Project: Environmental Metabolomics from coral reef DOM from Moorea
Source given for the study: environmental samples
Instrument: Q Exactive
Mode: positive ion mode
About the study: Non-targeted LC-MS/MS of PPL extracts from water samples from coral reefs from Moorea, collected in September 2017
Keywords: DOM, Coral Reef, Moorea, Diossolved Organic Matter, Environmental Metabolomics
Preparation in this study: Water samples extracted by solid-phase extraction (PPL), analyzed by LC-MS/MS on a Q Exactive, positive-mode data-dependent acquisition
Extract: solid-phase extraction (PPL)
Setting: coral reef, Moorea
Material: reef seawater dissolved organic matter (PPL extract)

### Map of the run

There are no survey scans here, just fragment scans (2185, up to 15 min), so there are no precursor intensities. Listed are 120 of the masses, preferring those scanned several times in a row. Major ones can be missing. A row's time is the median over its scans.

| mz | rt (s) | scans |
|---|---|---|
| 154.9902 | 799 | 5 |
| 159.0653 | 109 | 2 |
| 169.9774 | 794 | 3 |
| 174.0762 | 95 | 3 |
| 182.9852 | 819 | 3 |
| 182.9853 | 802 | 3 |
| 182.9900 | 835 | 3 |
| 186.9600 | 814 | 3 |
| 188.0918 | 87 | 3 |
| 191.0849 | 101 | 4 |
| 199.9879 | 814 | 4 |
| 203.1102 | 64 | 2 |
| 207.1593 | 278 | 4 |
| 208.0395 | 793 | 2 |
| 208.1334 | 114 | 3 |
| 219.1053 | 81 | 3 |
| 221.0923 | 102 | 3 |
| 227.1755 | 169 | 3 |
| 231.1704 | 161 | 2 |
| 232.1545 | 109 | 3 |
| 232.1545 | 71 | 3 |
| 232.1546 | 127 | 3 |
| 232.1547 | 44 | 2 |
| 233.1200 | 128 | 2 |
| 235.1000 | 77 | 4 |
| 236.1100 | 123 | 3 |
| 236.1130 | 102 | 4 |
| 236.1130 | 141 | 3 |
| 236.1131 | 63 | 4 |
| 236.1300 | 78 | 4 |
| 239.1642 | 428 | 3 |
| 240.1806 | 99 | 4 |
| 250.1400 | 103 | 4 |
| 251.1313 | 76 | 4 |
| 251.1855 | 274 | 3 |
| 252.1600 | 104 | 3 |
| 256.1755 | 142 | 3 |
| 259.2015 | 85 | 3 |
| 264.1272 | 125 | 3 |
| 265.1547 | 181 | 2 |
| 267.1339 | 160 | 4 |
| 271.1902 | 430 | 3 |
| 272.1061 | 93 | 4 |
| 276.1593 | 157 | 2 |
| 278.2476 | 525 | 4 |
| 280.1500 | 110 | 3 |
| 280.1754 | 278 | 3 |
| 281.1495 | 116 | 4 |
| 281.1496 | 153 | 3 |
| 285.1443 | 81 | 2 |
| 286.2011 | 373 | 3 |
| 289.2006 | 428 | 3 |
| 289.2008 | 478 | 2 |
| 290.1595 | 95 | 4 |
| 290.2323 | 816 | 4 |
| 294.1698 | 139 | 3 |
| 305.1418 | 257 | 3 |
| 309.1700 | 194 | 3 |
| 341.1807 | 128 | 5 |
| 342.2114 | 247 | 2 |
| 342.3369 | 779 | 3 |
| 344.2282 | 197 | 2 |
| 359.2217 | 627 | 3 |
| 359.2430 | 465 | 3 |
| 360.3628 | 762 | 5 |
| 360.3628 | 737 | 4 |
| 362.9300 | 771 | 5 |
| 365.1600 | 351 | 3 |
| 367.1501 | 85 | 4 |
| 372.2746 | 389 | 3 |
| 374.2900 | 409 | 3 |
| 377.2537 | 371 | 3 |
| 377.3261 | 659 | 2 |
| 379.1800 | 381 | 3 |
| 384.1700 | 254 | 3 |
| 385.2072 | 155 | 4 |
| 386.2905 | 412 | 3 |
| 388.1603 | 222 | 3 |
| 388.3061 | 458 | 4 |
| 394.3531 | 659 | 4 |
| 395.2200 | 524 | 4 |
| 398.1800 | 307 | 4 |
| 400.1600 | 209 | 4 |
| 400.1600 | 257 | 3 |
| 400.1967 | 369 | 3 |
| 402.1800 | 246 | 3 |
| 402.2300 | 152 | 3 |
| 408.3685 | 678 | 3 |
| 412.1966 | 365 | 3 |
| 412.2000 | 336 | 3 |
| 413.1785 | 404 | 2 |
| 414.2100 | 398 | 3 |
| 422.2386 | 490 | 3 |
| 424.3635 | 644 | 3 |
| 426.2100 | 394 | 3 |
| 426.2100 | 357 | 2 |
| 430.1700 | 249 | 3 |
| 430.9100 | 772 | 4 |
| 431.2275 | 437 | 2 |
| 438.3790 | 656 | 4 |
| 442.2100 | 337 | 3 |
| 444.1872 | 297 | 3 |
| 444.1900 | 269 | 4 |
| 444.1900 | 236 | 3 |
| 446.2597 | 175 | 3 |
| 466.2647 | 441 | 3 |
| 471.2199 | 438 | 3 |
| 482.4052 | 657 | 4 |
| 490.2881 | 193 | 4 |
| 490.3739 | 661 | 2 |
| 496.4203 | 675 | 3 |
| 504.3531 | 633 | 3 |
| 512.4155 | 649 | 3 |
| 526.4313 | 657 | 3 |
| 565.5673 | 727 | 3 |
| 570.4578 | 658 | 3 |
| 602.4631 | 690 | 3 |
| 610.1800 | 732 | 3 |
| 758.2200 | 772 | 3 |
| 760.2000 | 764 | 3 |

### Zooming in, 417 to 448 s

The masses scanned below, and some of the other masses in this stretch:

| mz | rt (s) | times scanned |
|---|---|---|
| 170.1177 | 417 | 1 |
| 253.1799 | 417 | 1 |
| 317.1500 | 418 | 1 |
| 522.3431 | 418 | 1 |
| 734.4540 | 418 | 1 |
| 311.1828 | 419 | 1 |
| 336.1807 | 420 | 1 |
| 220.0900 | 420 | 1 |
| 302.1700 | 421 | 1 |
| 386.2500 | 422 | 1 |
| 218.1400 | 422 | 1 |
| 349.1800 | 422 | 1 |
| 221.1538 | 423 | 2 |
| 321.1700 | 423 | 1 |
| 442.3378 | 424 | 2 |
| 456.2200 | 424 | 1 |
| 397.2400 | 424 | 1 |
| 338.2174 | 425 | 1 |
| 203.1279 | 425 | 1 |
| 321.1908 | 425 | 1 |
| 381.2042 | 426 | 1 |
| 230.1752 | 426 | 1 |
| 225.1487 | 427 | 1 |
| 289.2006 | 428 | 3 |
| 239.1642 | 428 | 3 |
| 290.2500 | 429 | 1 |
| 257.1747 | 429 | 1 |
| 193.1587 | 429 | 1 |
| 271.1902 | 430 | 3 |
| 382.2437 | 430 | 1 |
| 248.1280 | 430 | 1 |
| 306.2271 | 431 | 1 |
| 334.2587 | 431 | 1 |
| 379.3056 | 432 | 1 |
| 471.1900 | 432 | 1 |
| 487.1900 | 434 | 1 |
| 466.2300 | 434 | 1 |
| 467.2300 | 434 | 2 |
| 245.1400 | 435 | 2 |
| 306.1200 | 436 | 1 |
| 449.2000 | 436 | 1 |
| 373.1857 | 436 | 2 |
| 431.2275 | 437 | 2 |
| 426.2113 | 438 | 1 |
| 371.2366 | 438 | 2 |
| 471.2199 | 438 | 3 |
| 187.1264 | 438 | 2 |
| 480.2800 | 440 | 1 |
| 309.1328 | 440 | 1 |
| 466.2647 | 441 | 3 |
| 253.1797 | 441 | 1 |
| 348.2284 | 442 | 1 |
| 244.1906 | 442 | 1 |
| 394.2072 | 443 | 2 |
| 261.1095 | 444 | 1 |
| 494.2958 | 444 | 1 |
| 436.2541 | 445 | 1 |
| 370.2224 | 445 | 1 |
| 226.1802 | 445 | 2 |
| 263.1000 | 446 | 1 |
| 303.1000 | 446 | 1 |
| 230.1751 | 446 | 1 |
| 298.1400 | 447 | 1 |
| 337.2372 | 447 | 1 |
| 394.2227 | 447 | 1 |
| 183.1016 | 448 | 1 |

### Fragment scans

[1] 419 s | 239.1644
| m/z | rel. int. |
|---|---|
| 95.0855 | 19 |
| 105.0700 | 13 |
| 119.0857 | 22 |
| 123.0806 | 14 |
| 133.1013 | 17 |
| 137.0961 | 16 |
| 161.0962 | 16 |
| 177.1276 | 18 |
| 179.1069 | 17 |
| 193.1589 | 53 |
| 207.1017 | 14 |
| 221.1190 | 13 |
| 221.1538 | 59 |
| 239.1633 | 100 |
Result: Composition C14H23O3+; not identified further.
Assigned peaks:
  95.0855 C7H11+
  105.0700 C8H9+
  119.0857 C9H11+
  123.0806 C8H11O+
  133.1013 C10H13+
  137.0961 C9H13O+
  161.0962 C11H13O+
  177.1276 C12H17O+ (loss of C2H6O2)
  179.1069 C11H15O2+ (loss of C3H8O)
  193.1589 C13H21O+ (loss of CH2O2)
  221.1538 C14H21O2+ (loss of H2O)
  239.1633 C14H23O3+ (precursor)

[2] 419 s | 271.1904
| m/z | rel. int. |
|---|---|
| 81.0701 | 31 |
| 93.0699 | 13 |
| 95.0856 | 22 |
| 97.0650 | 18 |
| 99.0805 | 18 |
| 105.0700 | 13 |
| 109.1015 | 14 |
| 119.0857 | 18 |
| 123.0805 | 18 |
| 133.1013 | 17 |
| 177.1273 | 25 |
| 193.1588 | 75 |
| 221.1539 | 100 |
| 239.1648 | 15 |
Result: Ion C15H27O4+, likely [M+H]+ of C15H26O4; structure open.
Assigned peaks:
  81.0701 C6H9+
  93.0699 C7H9+
  95.0856 C7H11+
  97.0650 C6H9O+
  99.0805 C6H11O+
  105.0700 C8H9+
  109.1015 C8H13+
  119.0857 C9H11+
  123.0805 C8H11O+
  133.1013 C10H13+
  177.1273 C12H17O+
  193.1588 C13H21O+ (loss of C2H6O3)
  221.1539 C14H21O2+
  239.1648 C14H23O3+ (loss of CH4O)

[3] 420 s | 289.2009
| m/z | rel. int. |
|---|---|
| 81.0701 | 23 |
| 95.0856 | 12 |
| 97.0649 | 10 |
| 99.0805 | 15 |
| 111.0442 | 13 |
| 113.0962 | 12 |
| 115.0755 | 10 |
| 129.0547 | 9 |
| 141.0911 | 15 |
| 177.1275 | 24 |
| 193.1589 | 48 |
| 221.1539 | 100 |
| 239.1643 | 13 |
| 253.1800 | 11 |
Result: Ion C15H29O5+, likely [M+H]+ of C15H28O5; structure open.
Assigned peaks:
  81.0701 C6H9+
  95.0856 C7H11+
  97.0649 C6H9O+
  99.0805 C6H11O+
  111.0442 C6H7O2+
  113.0962 C7H13O+
  115.0755 C6H11O2+
  129.0547 C6H9O3+
  141.0911 C8H13O2+
  177.1275 C12H17O+
  193.1589 C13H21O+
  221.1539 C14H21O2+
  239.1643 C14H23O3+
  253.1800 C15H25O3+ (loss of 2 H2O)

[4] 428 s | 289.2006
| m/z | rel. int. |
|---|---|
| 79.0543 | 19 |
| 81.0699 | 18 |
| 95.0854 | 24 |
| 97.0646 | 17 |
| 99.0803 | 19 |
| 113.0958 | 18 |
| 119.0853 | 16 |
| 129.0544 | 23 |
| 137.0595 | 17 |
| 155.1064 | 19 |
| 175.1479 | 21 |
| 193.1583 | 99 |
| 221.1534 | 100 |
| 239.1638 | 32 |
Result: Ion C15H29O5+, likely [M+H]+ of C15H28O5; structure open.
Assigned peaks:
  79.0543 C6H7+
  81.0699 C6H9+
  95.0854 C7H11+
  97.0646 C6H9O+
  99.0803 C6H11O+
  113.0958 C7H13O+
  119.0853 C9H11+
  129.0544 C6H9O3+
  137.0595 C8H9O2+
  155.1064 C9H15O2+
  175.1479 C13H19+
  193.1583 C13H21O+
  221.1534 C14H21O2+
  239.1638 C14H23O3+

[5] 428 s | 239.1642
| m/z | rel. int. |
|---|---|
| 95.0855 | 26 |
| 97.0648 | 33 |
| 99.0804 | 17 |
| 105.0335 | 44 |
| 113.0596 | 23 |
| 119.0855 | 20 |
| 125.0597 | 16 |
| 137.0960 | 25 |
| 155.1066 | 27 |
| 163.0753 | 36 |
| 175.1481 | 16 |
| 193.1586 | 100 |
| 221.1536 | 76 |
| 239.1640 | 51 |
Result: Composition C14H23O3+; not identified further.
Assigned peaks:
  95.0855 C7H11+
  97.0648 C6H9O+
  99.0804 C6H11O+
  105.0335 C7H5O+
  113.0596 C6H9O2+
  119.0855 C9H11+
  125.0597 C7H9O2+
  137.0960 C9H13O+
  155.1066 C9H15O2+ (loss of C5H8O)
  175.1481 C13H19+ (loss of CH2O2 + H2O)
  193.1586 C13H21O+ (loss of CH2O2)
  221.1536 C14H21O2+ (loss of H2O)
  239.1640 C14H23O3+ (precursor)

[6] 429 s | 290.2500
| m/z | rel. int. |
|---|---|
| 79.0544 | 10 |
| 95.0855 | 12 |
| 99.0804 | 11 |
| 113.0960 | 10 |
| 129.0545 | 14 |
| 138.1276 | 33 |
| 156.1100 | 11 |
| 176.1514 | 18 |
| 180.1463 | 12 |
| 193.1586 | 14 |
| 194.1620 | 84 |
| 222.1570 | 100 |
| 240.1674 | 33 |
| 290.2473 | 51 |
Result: Fragments with one fitting formula: 79.0544 C6H7+.

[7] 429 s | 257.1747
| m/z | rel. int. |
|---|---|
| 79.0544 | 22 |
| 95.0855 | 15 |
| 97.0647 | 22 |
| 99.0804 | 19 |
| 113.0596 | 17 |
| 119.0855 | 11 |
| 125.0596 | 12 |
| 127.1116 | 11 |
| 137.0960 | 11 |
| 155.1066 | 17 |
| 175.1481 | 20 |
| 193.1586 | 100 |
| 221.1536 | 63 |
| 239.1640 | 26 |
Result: Composition C14H25O4+; not identified further.
Assigned peaks:
  79.0544 C6H7+
  95.0855 C7H11+
  97.0647 C6H9O+
  99.0804 C6H11O+
  113.0596 C6H9O2+
  119.0855 C9H11+
  125.0596 C7H9O2+
  127.1116 C8H15O+
  137.0960 C9H13O+
  155.1066 C9H15O2+
  175.1481 C13H19+
  193.1586 C13H21O+ (loss of CH2O2 + H2O)
  221.1536 C14H21O2+ (loss of 2 H2O)
  239.1640 C14H23O3+ (loss of H2O)

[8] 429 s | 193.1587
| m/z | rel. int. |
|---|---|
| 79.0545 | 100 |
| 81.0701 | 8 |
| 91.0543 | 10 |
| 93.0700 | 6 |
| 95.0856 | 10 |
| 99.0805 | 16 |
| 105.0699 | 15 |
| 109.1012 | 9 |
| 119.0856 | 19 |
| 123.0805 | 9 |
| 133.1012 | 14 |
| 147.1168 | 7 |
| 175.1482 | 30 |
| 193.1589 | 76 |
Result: Composition C13H21O+; not identified further.
Assigned peaks:
  79.0545 C6H7+
  81.0701 C6H9+
  91.0543 C7H7+
  93.0700 C7H9+
  95.0856 C7H11+ (loss of C6H10O)
  99.0805 C6H11O+ (loss of C7H10)
  105.0699 C8H9+ (loss of C5H12O)
  109.1012 C8H13+ (loss of C5H8O)
  119.0856 C9H11+ (loss of C4H10O)
  123.0805 C8H11O+ (loss of C5H10)
  133.1012 C10H13+ (loss of C3H8O)
  147.1168 C11H15+ (loss of C2H6O)
  175.1482 C13H19+ (loss of H2O)
  193.1589 C13H21O+ (precursor)

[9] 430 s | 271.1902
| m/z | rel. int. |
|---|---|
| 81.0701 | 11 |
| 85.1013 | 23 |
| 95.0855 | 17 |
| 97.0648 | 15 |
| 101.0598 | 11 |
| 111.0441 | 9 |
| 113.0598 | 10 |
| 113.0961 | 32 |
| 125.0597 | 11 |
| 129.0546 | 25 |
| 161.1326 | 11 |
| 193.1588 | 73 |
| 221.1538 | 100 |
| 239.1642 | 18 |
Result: Ion C15H27O4+, likely [M+H]+ of C15H26O4; structure open.
Assigned peaks:
  81.0701 C6H9+
  85.1013 C6H13+
  95.0855 C7H11+
  97.0648 C6H9O+
  101.0598 C5H9O2+
  111.0441 C6H7O2+
  113.0598 C6H9O2+
  113.0961 C7H13O+
  125.0597 C7H9O2+
  129.0546 C6H9O3+
  161.1326 C12H17+
  193.1588 C13H21O+ (loss of C2H6O3)
  221.1538 C14H21O2+
  239.1642 C14H23O3+ (loss of CH4O)

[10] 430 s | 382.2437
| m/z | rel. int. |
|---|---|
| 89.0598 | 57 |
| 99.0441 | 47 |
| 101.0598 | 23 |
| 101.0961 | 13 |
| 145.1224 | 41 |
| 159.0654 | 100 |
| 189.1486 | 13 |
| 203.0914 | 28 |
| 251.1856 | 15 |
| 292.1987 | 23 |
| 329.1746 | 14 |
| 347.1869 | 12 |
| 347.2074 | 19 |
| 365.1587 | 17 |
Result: Ion C17H36NO8+, likely [M+NH4]+ of C17H32O8; structure open. Likely class: Carboxylic acids and derivatives.
Ranked candidates for C17H32O8 [M+NH4]+:
  CCCCOCCOCCOCCOCCOC(=O)CCCC(=O)O (in silico) 16%
  something else 84%
Assigned peaks:
  89.0598 C4H9O2+
  99.0441 C5H7O2+
  101.0598 C5H9O2+
  101.0961 C6H13O+
  145.1224 C8H17O2+
  159.0654 C7H11O4+
  189.1486 C10H21O3+
  203.0914 C9H15O5+
  251.1856 C12H27O5+
  347.2074 C17H31O7+ (loss of H2O + NH3)

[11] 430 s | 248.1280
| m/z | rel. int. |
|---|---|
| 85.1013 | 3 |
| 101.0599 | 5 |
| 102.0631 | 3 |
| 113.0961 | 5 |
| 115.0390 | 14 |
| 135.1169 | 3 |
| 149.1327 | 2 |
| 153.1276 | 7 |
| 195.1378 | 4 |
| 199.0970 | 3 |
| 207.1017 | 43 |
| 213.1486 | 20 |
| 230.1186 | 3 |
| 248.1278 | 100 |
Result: Tentative composition C14H18NO3+.
Assigned peaks:
  85.1013 C6H13+
  101.0599 C5H9O2+
  113.0961 C7H13O+
  115.0390 C5H7O3+
  135.1169 C10H15+
  149.1327 C11H17+ (loss of C3HNO3)
  207.1017 C12H15O3+ (loss of C2H3N)
  230.1186 C14H16NO2+ (loss of H2O)
  248.1278 C14H18NO3+ (precursor)

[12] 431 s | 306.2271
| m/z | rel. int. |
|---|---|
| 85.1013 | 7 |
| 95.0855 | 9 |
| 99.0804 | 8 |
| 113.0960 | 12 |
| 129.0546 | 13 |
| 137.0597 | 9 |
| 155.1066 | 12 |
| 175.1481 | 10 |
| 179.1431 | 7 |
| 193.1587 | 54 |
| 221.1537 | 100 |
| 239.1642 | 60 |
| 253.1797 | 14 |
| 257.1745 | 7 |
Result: Appears at about the same time as scan 3, and together they fit one molecule, C15H28O5, as [M+H]+ there and [M+NH4]+ here. So this ion is probably C15H32NO5+.
Assigned peaks:
  85.1013 C6H13+
  95.0855 C7H11+
  99.0804 C6H11O+
  113.0960 C7H13O+
  129.0546 C6H9O3+
  137.0597 C8H9O2+
  155.1066 C9H15O2+
  175.1481 C13H19+
  179.1431 C12H19O+
  193.1587 C13H21O+
  221.1537 C14H21O2+
  239.1642 C14H23O3+
  253.1797 C15H25O3+ (loss of 2 H2O + NH3)
  257.1745 C14H25O4+

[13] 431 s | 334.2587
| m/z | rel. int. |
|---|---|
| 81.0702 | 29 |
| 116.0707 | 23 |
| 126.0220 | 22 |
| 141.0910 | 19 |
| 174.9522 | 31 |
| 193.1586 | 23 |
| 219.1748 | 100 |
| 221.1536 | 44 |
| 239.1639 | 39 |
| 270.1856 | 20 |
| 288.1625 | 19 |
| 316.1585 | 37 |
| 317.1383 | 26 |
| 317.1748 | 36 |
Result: Tentative composition C17H36NO5+.
Assigned peaks:
  81.0702 C6H9+
  141.0910 C8H13O2+
  219.1748 C15H23O+
  221.1536 C14H21O2+
  239.1639 C14H23O3+

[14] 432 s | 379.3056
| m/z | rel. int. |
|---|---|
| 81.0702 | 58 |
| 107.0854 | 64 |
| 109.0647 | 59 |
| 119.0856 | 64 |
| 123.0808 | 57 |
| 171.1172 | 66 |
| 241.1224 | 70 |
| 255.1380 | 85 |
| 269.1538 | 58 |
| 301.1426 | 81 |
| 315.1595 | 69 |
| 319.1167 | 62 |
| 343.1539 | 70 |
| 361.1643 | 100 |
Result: Tentative composition C20H43O6+. The call may need more than this one scan.

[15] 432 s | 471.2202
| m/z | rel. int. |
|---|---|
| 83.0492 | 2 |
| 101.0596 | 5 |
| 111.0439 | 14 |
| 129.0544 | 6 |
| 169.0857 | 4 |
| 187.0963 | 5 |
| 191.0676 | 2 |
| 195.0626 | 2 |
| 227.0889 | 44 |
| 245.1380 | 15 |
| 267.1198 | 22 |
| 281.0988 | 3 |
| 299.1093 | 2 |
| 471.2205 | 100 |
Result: Ion C21H36NaO10+, likely [M+Na]+ of C21H36O10; structure open.
Assigned peaks:
  83.0492 C5H7O+
  101.0596 C5H9O2+
  111.0439 C6H7O2+
  129.0544 C6H9O3+
  169.0857 C9H13O3+
  187.0963 C9H15O4+
  191.0676 C9H12NaO3+
  195.0626 C8H12NaO4+
  227.0889 C9H16NaO5+
  245.1380 C12H21O5+
  267.1198 C12H20NaO5+
  281.0988 C12H18NaO6+
  471.2205 C21H36NaO10+ (precursor)

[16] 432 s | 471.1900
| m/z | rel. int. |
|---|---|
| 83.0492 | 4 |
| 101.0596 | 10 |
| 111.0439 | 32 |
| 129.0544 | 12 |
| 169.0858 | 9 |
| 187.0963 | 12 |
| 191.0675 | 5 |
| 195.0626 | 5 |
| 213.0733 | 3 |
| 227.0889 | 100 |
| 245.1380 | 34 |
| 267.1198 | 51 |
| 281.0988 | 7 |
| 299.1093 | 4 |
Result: Fragments with one fitting formula: 129.0544 C6H9O3+, 111.0439 C6H7O2+, 101.0596 C5H9O2+.

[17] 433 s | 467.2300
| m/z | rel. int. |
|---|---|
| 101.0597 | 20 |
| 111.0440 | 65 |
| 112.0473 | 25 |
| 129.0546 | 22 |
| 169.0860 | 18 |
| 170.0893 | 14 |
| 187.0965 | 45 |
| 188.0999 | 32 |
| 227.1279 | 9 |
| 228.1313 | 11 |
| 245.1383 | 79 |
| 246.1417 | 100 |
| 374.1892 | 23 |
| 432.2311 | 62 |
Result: Fragments with one fitting formula: 129.0546 C6H9O3+, 111.0440 C6H7O2+, 101.0597 C5H9O2+.

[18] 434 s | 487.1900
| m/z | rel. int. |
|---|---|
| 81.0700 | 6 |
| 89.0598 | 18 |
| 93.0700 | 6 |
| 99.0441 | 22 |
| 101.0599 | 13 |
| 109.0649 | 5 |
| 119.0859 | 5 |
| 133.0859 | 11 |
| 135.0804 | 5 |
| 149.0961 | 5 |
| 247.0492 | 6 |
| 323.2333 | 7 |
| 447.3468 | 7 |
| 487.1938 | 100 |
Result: Fragments with one fitting formula: 149.0961 C10H13O+, 135.0804 C9H11O+, 133.0859 C6H13O3+, 119.0859 C9H11+, 109.0649 C7H9O+, 101.0599 C5H9O2+, 99.0441 C5H7O2+, 93.0700 C7H9+, 89.0598 C4H9O2+, 81.0700 C6H9+. Often a marker: 133.0859 (polyethylene glycol unit), 89.0598 (polyethylene glycol unit); isomers are possible. Candidate ion formulas, none certain: C19H32N2NaO11+, score 0.46.

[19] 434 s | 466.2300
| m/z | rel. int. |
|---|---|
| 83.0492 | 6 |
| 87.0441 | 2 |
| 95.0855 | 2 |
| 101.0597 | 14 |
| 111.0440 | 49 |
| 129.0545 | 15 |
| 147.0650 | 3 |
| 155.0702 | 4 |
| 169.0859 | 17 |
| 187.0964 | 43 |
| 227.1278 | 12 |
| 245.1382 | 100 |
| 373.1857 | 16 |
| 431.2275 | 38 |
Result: Tentative composition C20H36NO11+.
Ranked candidates for C20H32O11 [M+NH4]+:
  CC(O)CC(=O)OC(C)CC(=O)OC(C)CC(=O)OC(C)CC(=O)OC(C)CC(=O)O 36%
  something else 64%
Assigned peaks:
  83.0492 C5H7O+
  101.0597 C5H9O2+
  111.0440 C6H7O2+
  129.0545 C6H9O3+
  169.0859 C9H13O3+
  187.0964 C9H15O4+
  227.1278 C12H19O4+
  245.1382 C12H21O5+
  373.1857 C18H29O8+ (loss of C2H7NO3)

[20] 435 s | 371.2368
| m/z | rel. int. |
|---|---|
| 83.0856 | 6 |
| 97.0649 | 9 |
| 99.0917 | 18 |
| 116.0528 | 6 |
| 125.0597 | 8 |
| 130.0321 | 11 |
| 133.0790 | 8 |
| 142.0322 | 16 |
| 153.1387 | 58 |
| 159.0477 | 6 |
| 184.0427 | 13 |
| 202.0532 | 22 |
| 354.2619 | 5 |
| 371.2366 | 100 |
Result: Ion C19H35N2O3S+, likely [M+H]+ of C19H34N2O3S; structure open. A better scan would help confirm this.
Assigned peaks:
  83.0856 C6H11+
  97.0649 C6H9O+
  99.0917 C5H11N2+
  116.0528 C5H10NS+
  125.0597 C7H9O2+
  130.0321 C5H8NOS+
  133.0790 C5H13N2S+
  142.0322 C6H8NOS+
  153.1387 C9H17N2+
  159.0477 C7H11O2S+
  184.0427 C8H10NO2S+
  202.0532 C8H12NO3S+
  371.2366 C19H35N2O3S+ (precursor)

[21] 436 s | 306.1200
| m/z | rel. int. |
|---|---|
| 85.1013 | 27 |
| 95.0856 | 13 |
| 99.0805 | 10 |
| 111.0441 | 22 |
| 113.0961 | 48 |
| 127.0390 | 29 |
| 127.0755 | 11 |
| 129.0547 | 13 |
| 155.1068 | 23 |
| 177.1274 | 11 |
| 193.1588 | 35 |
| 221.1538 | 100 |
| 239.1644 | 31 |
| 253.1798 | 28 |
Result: Fragments with one fitting formula: 155.1068 C9H15O2+, 129.0547 C6H9O3+, 127.0755 C7H11O2+, 127.0390 C6H7O3+, 113.0961 C7H13O+, 111.0441 C6H7O2+, 99.0805 C6H11O+, 95.0856 C7H11+, 85.1013 C6H13+.

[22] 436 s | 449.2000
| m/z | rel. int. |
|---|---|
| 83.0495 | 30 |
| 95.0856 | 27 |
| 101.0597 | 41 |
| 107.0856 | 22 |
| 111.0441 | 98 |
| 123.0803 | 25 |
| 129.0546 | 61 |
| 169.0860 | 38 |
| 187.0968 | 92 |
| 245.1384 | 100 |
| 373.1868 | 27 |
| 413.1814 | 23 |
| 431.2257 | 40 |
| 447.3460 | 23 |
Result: Ion C20H33O11+, likely [M+H]+ of C20H32O11; structure open.
Ranked candidates for C20H32O11 [M+H]+:
  CC(O)CC(=O)OC(C)CC(=O)OC(C)CC(=O)OC(C)CC(=O)OC(C)CC(=O)O 27%
  something else 73%
Assigned peaks:
  83.0495 C5H7O+
  95.0856 C7H11+
  101.0597 C5H9O2+
  107.0856 C8H11+
  111.0441 C6H7O2+
  123.0803 C8H11O+
  129.0546 C6H9O3+
  169.0860 C9H13O3+
  187.0968 C9H15O4+
  245.1384 C12H21O5+
  373.1868 C18H29O8+ (loss of C2H4O3)
  413.1814 C20H29O9+ (loss of 2 H2O)

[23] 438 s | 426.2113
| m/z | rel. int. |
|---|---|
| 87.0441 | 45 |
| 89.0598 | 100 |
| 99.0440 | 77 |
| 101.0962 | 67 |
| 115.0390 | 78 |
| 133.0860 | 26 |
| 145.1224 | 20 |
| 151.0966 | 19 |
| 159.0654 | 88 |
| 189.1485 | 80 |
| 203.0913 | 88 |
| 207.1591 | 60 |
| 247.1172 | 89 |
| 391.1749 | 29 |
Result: Ion C21H32NO8+, likely [M+NH4]+ of C21H28O8; structure open. A better scan would help confirm this.
Assigned peaks:
  87.0441 C4H7O2+
  89.0598 C4H9O2+
  99.0440 C5H7O2+
  101.0962 C6H13O+
  115.0390 C5H7O3+
  133.0860 C6H13O3+
  145.1224 C8H17O2+
  151.0966 C6H15O4+
  159.0654 C7H11O4+
  189.1485 C10H21O3+
  203.0913 C9H15O5+
  207.1591 C10H23O4+
  247.1172 C11H19O6+
  391.1749 C21H27O7+ (loss of H2O + NH3)

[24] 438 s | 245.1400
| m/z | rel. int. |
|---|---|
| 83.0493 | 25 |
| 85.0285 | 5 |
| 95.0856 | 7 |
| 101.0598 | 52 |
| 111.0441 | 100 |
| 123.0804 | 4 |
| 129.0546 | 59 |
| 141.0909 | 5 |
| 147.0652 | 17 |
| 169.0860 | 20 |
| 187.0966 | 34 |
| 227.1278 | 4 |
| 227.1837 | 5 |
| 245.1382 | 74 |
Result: Fragments with one fitting formula: 147.0652 C6H11O4+, 129.0546 C6H9O3+, 111.0441 C6H7O2+, 101.0598 C5H9O2+, 95.0856 C7H11+, 83.0493 C5H7O+.

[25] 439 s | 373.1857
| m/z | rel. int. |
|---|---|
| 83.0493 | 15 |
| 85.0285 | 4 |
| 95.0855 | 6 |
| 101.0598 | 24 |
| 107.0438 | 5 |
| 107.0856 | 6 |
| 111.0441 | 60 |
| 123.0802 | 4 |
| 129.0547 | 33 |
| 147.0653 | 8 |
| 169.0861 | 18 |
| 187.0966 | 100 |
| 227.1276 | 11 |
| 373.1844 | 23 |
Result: Composition C18H29O8+; not identified further.
Assigned peaks:
  83.0493 C5H7O+
  95.0855 C7H11+
  101.0598 C5H9O2+
  107.0856 C8H11+
  111.0441 C6H7O2+
  129.0547 C6H9O3+
  147.0653 C6H11O4+
  169.0861 C9H13O3+
  187.0966 C9H15O4+
  227.1276 C12H19O4+
  373.1844 C18H29O8+ (precursor)

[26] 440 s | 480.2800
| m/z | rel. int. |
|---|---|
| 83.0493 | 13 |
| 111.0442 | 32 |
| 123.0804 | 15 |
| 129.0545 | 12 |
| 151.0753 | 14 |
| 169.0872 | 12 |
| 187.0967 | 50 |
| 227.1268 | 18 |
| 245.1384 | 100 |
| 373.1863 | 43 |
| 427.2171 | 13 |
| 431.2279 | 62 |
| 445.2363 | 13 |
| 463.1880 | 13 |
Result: Ion C22H42NO10+, likely [M+NH4]+ of C22H38O10; structure open.
Assigned peaks:
  83.0493 C5H7O+
  111.0442 C6H7O2+
  123.0804 C8H11O+
  129.0545 C6H9O3+
  151.0753 C9H11O2+
  187.0967 C9H15O4+
  245.1384 C12H21O5+
  431.2279 C21H35O9+

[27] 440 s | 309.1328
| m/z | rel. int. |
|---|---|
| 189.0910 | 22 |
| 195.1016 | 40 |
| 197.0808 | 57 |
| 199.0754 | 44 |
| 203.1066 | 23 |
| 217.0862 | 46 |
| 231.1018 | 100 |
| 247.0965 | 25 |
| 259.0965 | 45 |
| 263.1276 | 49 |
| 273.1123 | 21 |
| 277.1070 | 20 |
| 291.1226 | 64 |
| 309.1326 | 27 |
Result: Ion C16H21O6+, likely [M+H]+ of C16H20O6; structure open. Likely class: Prenol lipids.
Assigned peaks:
  189.0910 C12H13O2+
  195.1016 C11H15O3+
  197.0808 C10H13O4+
  199.0754 C13H11O2+
  203.1066 C13H15O2+
  217.0862 C13H13O3+ (loss of C3H8O3)
  231.1018 C14H15O3+ (loss of C2H6O3)
  247.0965 C14H15O4+ (loss of C2H6O2)
  259.0965 C15H15O4+
  263.1276 C15H19O4+ (loss of CH2O2)
  273.1123 C16H17O4+ (loss of 2 H2O)
  277.1070 C15H17O5+ (loss of CH4O)
  291.1226 C16H19O5+ (loss of H2O)
  309.1326 C16H21O6+ (precursor)

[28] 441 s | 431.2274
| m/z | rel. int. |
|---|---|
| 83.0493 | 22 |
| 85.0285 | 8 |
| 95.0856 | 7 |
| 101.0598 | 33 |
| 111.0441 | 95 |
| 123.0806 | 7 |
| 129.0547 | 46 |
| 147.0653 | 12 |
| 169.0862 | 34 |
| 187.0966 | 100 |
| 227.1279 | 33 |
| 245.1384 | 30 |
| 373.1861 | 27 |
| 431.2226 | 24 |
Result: Ion C21H35O9+, likely [M+H]+ of C21H34O9; structure open.
Assigned peaks:
  83.0493 C5H7O+
  85.0285 C4H5O2+
  95.0856 C7H11+
  101.0598 C5H9O2+
  111.0441 C6H7O2+
  123.0806 C8H11O+
  129.0547 C6H9O3+
  147.0653 C6H11O4+
  169.0862 C9H13O3+
  187.0966 C9H15O4+
  227.1279 C12H19O4+
  245.1384 C12H21O5+
  373.1861 C18H29O8+ (loss of C3H6O)

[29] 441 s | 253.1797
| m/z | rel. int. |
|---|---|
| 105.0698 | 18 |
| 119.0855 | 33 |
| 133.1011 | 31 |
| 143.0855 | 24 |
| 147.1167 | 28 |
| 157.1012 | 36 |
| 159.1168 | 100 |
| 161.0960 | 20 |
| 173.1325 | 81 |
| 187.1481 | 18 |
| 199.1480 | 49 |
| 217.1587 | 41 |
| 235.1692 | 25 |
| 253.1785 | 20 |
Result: Ion C15H25O3+, likely [M+H]+ of C15H24O3; structure open.
Assigned peaks:
  105.0698 C8H9+
  119.0855 C9H11+
  133.1011 C10H13+
  147.1167 C11H15+
  157.1012 C12H13+
  159.1168 C12H15+
  173.1325 C13H17+
  187.1481 C14H19+
  199.1480 C15H19+ (loss of 3 H2O)
  217.1587 C15H21O+ (loss of 2 H2O)
  235.1692 C15H23O2+ (loss of H2O)
  253.1785 C15H25O3+ (precursor)

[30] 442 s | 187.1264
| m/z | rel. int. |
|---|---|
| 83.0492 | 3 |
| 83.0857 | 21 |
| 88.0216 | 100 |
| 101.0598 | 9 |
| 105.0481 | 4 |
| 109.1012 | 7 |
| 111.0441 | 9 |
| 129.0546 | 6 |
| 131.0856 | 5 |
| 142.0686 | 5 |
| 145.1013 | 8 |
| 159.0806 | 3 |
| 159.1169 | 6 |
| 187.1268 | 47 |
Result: Ion C9H19N2S+, likely [M+H]+ of C9H18N2S; structure open. A better scan would help confirm this.
Ranked candidates for C9H18N2S [M+H]+:
  3-cyclohexyl-1,1-dimethylthiourea, CN(C)C(=S)NC1CCCCC1 28%
  something else 72%
Assigned peaks:
  83.0857 C6H11+
  88.0216 C3H6NS+ (loss of C6H13N)
  109.1012 C8H13+ (loss of CH6N2S)
  142.0686 C7H12NS+ (loss of C2H7N)
  187.1268 C9H19N2S+ (precursor)

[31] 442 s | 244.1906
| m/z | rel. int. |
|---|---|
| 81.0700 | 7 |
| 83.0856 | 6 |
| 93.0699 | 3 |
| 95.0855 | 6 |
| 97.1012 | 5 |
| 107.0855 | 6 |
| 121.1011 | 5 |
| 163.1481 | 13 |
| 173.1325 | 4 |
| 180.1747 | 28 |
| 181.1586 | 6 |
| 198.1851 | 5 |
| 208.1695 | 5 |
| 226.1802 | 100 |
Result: Ion C13H26NO3+, likely [M+H]+ of C13H25NO3; structure open.
Ranked candidates for C13H25NO3 [M+H]+:
  13-amino-13-oxotridecanoic acid, NC(=O)CCCCCCCCCCCC(=O)O (in silico) 21%
  something else 79%
Assigned peaks:
  81.0700 C6H9+
  83.0856 C6H11+
  95.0855 C7H11+
  97.1012 C7H13+
  107.0855 C8H11+
  121.1011 C9H13+
  163.1481 C12H19+
  173.1325 C13H17+
  180.1747 C12H22N+ (loss of CH2O2 + H2O)
  181.1586 C12H21O+ (loss of CH5NO2)
  198.1851 C12H24NO+ (loss of CH2O2)
  208.1695 C13H22NO+ (loss of 2 H2O)
  226.1802 C13H24NO2+ (loss of H2O)

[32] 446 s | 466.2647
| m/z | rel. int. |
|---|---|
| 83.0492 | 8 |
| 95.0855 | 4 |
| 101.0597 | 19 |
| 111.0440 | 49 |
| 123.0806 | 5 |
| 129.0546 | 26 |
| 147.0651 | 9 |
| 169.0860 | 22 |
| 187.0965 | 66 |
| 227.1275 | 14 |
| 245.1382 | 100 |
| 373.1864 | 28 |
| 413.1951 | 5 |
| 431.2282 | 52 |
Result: This mass peaks at the same time as that of scan 15, and the two masses fit one molecule, C21H36O10, as [M+Na]+ there and [M+NH4]+ here. The ion is then C21H40NO10+.
Assigned peaks:
  83.0492 C5H7O+
  95.0855 C7H11+
  101.0597 C5H9O2+
  111.0440 C6H7O2+
  123.0806 C8H11O+
  129.0546 C6H9O3+
  147.0651 C6H11O4+
  169.0860 C9H13O3+
  187.0965 C9H15O4+
  227.1275 C12H19O4+
  245.1382 C12H21O5+
  373.1864 C18H29O8+
  431.2282 C21H35O9+ (loss of H2O + NH3)

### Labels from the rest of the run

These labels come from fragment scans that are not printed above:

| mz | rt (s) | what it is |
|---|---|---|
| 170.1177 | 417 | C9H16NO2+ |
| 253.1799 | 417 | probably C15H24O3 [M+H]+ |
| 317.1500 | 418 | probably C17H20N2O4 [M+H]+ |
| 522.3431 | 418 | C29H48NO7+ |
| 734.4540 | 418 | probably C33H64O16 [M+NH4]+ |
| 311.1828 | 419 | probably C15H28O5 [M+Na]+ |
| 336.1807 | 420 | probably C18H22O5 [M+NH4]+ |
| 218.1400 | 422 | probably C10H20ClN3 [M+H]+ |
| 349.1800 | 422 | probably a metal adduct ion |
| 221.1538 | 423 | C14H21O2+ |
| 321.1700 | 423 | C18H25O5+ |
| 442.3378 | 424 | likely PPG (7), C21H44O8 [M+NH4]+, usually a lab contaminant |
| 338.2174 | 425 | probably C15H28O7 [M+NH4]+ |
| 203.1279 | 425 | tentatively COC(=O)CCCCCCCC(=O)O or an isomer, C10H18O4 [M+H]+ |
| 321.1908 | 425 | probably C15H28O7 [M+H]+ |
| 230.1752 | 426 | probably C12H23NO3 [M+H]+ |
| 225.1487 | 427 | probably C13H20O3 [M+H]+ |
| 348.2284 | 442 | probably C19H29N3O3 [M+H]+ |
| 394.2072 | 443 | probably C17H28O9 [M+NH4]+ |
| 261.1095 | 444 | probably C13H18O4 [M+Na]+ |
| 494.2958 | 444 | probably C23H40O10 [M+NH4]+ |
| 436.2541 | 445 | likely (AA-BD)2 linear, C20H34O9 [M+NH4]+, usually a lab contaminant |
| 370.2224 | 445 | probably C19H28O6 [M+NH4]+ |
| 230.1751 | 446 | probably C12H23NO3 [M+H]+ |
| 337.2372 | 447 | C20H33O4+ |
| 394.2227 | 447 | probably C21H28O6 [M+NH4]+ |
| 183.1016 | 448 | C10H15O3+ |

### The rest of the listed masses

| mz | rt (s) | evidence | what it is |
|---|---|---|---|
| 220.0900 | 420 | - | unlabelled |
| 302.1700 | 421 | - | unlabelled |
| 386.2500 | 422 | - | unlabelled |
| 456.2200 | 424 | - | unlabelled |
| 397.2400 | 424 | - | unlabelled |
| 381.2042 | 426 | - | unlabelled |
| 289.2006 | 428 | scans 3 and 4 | probably C15H28O5 [M+H]+ |
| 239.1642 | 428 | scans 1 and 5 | C14H23O3+ |
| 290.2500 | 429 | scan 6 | unlabelled |
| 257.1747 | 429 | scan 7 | C14H25O4+ |
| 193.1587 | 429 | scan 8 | C13H21O+ |
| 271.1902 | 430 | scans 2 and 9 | probably C15H26O4 [M+H]+ |
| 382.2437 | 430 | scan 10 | probably C17H32O8 [M+NH4]+ |
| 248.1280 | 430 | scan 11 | tentatively C14H18NO3+ |
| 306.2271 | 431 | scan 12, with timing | probably [M+NH4]+ of the molecule that gives 289.2006 (C15H28O5) |
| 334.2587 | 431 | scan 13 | tentatively C17H36NO5+ |
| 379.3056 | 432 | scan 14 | tentatively C20H43O6+ |
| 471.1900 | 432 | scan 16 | unlabelled |
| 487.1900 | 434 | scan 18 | unlabelled |
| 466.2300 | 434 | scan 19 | tentatively C20H36NO11+ |
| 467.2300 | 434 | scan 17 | unlabelled |
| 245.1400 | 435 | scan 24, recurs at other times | unlabelled (perhaps background, or a peak's tail) |
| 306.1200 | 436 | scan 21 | unlabelled |
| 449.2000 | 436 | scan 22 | probably C20H32O11 [M+H]+ |
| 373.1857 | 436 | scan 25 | C18H29O8+ |
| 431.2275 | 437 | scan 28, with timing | probably [M+H-H2O]+ of the molecule that gives 466.2647 (C21H36O10) |
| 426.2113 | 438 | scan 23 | probably C21H28O8 [M+NH4]+ |
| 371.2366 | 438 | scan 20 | probably C19H34N2O3S [M+H]+ |
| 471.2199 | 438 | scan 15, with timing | probably [M+Na]+ of the molecule that gives 466.2647 (C21H36O10) |
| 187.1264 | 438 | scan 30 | probably C9H18N2S [M+H]+ |
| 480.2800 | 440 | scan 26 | probably C22H38O10 [M+NH4]+ |
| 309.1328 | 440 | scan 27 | probably C16H20O6 [M+H]+ |
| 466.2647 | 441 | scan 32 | probably C21H36O10 [M+NH4]+ |
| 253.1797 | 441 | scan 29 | probably C15H24O3 [M+H]+ |
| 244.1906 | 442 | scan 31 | probably C13H25NO3 [M+H]+ |
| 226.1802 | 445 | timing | probably [M+H-H2O]+ of the molecule that gives 244.1906 (C13H25NO3) |
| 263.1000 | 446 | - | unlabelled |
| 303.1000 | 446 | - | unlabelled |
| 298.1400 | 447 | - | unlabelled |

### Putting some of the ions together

- At 428 s, 2 masses probably come from one molecule, C15H28O5: 289.2006 [M+H]+ and 306.2271 [M+NH4]+.
- At 441 s, 3 masses probably come from one molecule, C21H36O10: 466.2647 [M+NH4]+, 471.2199 [M+Na]+ and 431.2275 [M+H-H2O]+.
- At 442 s, 2 masses probably come from one molecule, C13H25NO3: 244.1906 [M+H]+ and 226.1802 [M+H-H2O]+.